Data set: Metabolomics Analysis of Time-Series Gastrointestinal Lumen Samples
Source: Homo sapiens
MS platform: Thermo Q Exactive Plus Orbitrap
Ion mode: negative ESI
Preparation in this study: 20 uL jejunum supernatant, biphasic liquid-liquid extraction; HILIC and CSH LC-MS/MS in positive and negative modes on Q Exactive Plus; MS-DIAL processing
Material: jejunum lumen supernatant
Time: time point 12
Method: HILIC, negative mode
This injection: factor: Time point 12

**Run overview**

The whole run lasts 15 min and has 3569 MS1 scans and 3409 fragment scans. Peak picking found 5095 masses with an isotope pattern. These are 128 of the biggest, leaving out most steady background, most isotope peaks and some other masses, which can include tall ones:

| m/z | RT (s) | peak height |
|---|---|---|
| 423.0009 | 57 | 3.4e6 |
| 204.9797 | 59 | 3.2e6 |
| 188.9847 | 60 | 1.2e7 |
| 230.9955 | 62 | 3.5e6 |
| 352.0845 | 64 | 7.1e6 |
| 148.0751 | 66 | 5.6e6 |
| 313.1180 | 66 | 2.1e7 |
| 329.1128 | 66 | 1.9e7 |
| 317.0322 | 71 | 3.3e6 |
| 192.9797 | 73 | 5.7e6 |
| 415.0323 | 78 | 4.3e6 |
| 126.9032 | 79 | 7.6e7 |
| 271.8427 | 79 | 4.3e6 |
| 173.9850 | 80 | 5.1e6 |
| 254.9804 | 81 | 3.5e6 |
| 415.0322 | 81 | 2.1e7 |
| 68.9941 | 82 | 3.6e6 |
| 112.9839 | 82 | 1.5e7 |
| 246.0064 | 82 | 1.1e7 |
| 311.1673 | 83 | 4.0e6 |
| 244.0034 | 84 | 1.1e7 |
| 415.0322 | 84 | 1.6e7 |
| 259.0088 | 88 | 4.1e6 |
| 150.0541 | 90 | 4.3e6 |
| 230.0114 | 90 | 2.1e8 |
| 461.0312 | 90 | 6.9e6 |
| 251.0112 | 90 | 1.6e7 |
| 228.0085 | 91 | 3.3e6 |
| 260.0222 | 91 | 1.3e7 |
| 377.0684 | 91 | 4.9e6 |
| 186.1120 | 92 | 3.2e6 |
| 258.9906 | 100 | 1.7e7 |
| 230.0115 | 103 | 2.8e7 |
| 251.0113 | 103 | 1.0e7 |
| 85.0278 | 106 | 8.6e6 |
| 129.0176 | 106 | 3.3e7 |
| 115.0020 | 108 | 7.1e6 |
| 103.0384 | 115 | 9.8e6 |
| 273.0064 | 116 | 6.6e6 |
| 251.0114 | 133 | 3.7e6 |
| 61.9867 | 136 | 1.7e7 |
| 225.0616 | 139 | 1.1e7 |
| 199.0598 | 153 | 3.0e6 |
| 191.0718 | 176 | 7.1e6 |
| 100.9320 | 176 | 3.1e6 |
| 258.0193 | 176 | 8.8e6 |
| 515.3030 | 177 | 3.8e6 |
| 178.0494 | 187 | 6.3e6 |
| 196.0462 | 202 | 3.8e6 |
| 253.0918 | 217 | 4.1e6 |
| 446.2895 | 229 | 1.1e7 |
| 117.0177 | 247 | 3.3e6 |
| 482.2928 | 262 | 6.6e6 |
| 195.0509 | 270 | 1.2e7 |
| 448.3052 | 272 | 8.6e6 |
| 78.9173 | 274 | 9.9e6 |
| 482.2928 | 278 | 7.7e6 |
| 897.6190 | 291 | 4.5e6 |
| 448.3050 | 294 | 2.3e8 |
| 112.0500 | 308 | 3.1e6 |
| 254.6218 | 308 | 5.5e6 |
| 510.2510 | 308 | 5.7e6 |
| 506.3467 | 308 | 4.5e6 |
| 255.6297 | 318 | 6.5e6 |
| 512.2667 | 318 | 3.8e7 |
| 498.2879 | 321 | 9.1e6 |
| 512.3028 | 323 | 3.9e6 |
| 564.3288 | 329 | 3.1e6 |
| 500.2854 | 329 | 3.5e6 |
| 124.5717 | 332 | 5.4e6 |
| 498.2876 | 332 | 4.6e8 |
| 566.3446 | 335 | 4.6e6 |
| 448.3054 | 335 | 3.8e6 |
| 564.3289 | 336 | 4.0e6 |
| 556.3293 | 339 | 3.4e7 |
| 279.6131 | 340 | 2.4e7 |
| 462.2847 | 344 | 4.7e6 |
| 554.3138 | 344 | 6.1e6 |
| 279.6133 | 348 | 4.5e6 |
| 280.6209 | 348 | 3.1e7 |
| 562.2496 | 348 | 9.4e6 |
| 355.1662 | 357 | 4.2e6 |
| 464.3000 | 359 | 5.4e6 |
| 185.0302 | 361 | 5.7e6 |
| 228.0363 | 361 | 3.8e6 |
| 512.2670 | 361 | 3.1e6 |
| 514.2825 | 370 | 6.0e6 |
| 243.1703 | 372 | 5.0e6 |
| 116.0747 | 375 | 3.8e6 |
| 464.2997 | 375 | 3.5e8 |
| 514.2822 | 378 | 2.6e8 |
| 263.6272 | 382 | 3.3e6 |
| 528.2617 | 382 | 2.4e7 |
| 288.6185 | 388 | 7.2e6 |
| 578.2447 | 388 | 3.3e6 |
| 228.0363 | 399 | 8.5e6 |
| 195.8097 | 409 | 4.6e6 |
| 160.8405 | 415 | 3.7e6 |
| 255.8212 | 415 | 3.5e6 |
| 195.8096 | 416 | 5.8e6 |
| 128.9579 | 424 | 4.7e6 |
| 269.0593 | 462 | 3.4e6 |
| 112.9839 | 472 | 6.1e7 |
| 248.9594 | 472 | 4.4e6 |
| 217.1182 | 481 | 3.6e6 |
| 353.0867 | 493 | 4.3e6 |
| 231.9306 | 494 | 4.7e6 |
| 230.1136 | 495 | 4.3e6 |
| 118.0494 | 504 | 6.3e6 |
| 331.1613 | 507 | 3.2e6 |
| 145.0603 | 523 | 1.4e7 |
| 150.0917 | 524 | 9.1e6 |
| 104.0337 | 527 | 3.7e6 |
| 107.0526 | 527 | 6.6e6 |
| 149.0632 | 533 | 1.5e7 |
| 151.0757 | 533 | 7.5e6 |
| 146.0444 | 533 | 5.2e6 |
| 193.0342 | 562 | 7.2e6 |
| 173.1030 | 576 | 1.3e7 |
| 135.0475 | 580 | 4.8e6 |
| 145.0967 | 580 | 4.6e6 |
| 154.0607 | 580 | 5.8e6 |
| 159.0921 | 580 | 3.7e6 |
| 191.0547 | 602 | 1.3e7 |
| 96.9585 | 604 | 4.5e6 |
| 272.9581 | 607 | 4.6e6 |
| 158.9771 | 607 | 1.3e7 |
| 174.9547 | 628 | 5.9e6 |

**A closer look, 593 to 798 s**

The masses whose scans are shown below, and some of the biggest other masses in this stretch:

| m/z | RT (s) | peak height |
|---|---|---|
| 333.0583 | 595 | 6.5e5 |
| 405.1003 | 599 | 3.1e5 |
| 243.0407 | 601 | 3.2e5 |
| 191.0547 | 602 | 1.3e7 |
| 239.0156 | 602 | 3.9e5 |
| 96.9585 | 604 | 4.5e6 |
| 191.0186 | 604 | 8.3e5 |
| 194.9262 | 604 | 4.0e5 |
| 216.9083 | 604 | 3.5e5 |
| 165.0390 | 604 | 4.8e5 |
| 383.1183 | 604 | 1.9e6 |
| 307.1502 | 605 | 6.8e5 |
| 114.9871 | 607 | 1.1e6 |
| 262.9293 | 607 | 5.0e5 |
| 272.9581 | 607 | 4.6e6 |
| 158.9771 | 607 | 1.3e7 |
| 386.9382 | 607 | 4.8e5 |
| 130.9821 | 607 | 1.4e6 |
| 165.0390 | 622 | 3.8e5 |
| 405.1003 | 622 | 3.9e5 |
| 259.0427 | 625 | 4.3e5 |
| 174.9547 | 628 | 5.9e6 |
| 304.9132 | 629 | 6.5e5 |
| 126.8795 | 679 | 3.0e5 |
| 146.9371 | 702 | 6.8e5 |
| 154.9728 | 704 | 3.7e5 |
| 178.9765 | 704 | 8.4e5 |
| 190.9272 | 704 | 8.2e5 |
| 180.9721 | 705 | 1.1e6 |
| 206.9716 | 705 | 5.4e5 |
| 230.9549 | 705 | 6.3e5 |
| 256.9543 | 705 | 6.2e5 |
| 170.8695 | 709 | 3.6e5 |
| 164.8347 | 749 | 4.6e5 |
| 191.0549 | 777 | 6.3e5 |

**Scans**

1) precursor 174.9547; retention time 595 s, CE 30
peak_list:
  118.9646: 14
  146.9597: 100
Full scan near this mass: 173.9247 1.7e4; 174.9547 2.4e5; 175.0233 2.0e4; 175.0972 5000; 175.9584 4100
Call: Likely inorganic or metal-containing ion. This scan alone may not settle the call. Confidence 0.78.

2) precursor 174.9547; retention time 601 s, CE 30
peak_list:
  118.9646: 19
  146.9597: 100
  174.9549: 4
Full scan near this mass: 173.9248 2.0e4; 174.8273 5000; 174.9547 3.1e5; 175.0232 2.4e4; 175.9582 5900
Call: Likely calcium adduct ion: CaC3H3O6-. Confidence 0.89.

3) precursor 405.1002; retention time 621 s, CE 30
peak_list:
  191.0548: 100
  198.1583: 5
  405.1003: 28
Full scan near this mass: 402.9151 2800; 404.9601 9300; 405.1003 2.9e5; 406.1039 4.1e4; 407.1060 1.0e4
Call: Ion formula probably C14H22NaO12-. Another ion of the same compound would help confirm this. Confidence 0.81.
Peak formulas, by exact mass:
- 191.0548 = C7H11O6-
- 405.1003 = C14H22NaO12- (precursor)

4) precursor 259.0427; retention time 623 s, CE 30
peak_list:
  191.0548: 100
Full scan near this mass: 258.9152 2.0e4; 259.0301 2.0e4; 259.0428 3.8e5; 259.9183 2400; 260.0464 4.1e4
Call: Tentatively Quinic acid, O=C(O)C1(O)CC(O)C(O)C(O)C1 (C7H12O6, [M-H+HCOONa]-). Confidence 0.70. Likely class: Organooxygen compounds. Another ion of the same compound would help confirm this.
Peak formulas, by exact mass:
- 191.0548 = C7H11O6- loss of CHNaO2

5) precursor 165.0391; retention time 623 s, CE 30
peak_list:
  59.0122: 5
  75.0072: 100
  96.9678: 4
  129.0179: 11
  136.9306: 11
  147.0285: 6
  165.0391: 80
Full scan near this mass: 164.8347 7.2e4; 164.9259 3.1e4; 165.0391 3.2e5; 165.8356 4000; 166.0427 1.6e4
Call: Likely Xylonic acid, O=C(O)C(O)C(O)C(O)CO (C5H10O6, [M-H]-). Confidence 0.73. Likely class: Organooxygen compounds. This scan alone may not settle the call.
Chance of each structure for C5H10O6 [M-H]-:
- Xylonic acid, O=C(O)C(O)C(O)C(O)CO, p=73%
- not listed, p=27%
Peak formulas, by exact mass:
- 75.0072 = C2H3O3- loss of C3H6O3
- 129.0179 = C5H5O4- loss of 2 H2O
- 147.0285 = C5H7O5- loss of H2O
- 165.0391 = C5H9O6- (precursor)

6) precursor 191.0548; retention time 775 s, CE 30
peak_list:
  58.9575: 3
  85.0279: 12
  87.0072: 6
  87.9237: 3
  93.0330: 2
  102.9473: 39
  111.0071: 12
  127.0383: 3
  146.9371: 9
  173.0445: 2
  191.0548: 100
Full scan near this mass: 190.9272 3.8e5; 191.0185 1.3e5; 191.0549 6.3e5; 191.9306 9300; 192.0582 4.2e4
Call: Composition C7H11O6-; not identified further.

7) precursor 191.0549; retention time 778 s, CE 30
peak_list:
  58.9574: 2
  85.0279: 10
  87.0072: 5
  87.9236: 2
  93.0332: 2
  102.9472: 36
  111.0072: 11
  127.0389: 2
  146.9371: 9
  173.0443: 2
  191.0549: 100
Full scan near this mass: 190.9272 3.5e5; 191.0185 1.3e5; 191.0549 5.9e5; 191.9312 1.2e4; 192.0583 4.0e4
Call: Composition C7H11O6-; not identified further.

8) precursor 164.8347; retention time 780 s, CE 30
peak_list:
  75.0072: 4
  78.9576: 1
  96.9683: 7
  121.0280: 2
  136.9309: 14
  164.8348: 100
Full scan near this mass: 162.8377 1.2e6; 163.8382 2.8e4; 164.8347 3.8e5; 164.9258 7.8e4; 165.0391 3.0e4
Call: Likely inorganic or metal-containing ion. Confidence 0.80.

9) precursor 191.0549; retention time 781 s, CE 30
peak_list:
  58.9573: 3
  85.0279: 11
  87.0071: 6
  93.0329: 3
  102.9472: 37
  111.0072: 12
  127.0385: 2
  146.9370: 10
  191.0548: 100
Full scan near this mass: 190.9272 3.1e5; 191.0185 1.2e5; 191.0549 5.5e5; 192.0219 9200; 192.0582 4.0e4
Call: Composition C7H11O6-; not identified further.

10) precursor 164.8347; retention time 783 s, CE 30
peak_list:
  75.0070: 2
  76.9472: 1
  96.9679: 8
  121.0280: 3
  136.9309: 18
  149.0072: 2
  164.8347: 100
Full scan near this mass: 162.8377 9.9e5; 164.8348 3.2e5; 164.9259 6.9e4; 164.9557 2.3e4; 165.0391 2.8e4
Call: Likely inorganic or metal-containing ion. Confidence 0.80.

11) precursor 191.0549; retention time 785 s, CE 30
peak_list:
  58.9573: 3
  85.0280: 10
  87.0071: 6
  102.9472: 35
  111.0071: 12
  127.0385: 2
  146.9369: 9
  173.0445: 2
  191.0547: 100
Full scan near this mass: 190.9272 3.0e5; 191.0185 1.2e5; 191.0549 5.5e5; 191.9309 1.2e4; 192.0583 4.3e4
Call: Composition C7H11O6-; not identified further.

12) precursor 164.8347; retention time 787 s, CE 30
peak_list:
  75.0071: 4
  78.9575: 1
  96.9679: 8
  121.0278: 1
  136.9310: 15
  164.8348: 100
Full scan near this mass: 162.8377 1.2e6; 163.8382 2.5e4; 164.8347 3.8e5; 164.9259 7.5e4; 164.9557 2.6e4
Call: Likely inorganic or metal-containing ion. Confidence 0.80.

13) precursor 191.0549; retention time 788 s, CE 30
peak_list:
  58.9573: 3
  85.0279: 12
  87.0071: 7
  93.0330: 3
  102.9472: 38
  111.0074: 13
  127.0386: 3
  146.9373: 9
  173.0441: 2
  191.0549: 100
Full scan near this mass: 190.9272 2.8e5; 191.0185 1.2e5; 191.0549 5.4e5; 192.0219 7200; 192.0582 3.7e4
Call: Composition C7H11O6-; not identified further.

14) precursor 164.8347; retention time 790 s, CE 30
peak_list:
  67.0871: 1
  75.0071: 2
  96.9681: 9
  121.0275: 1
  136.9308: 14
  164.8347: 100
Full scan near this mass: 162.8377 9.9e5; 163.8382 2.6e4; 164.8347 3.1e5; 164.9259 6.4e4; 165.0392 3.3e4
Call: Likely inorganic or metal-containing ion. Confidence 0.80.

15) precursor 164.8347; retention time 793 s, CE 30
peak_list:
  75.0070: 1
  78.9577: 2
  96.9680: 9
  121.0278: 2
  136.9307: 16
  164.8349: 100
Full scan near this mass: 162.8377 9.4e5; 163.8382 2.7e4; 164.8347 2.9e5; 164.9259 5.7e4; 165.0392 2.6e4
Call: Likely inorganic or metal-containing ion. Confidence 0.80.

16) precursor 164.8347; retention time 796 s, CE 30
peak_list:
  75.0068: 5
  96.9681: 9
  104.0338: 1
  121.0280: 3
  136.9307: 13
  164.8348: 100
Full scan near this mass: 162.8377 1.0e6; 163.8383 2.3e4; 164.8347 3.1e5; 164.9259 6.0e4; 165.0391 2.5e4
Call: Likely inorganic or metal-containing ion. This scan alone may not settle the call. Confidence 0.77.

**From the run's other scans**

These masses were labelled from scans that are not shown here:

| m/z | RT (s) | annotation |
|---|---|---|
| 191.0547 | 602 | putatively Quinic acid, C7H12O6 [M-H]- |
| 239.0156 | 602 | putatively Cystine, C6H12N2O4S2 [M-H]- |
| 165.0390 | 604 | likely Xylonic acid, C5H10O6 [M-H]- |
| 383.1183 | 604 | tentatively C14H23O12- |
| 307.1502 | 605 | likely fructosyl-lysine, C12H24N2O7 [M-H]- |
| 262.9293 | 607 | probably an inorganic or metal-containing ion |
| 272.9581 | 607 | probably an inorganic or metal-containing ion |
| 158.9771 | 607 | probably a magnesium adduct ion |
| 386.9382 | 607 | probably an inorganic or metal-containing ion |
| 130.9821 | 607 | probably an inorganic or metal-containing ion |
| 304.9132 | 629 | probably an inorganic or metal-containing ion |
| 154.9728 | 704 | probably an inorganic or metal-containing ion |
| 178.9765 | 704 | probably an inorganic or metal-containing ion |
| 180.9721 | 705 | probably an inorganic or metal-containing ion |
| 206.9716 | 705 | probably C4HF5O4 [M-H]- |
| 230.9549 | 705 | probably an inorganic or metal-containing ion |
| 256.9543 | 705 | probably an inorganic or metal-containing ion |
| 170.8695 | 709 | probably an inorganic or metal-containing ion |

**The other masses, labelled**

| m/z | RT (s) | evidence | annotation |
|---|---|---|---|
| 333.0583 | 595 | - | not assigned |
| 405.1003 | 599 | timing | probably [2M+Na-2H]- of the molecule that gives 191.0547 (putatively Quinic acid) |
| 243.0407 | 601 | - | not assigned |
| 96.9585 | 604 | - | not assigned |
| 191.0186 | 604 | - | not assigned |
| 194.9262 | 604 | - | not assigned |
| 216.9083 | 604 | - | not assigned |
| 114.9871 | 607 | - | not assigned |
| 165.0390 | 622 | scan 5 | likely Xylonic acid, C5H10O6 [M-H]- |
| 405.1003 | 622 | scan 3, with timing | probably [2M+Na-2H]- of the molecule that gives 259.0427 (tentatively Quinic acid) |
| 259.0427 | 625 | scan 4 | tentatively Quinic acid, C7H12O6 [M-H+HCOONa]- |
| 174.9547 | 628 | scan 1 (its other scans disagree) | probably an inorganic or metal-containing ion |
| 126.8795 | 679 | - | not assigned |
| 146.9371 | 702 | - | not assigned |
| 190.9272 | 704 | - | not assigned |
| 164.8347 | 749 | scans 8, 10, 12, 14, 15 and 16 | probably an inorganic or metal-containing ion |
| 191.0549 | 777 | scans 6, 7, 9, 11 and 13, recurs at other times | probably C7H11O6- (perhaps background, or a peak's tail) |

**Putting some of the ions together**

- At 602 s, 2 masses probably come from one molecule, putatively Quinic acid (C7H12O6): 191.0547 [M-H]- and 405.1003 [2M+Na-2H]-.
- At 625 s, 2 masses probably come from one molecule, tentatively Quinic acid (C7H12O6): 259.0427 [M-H+HCOONa]- and 405.1003 [2M+Na-2H]-.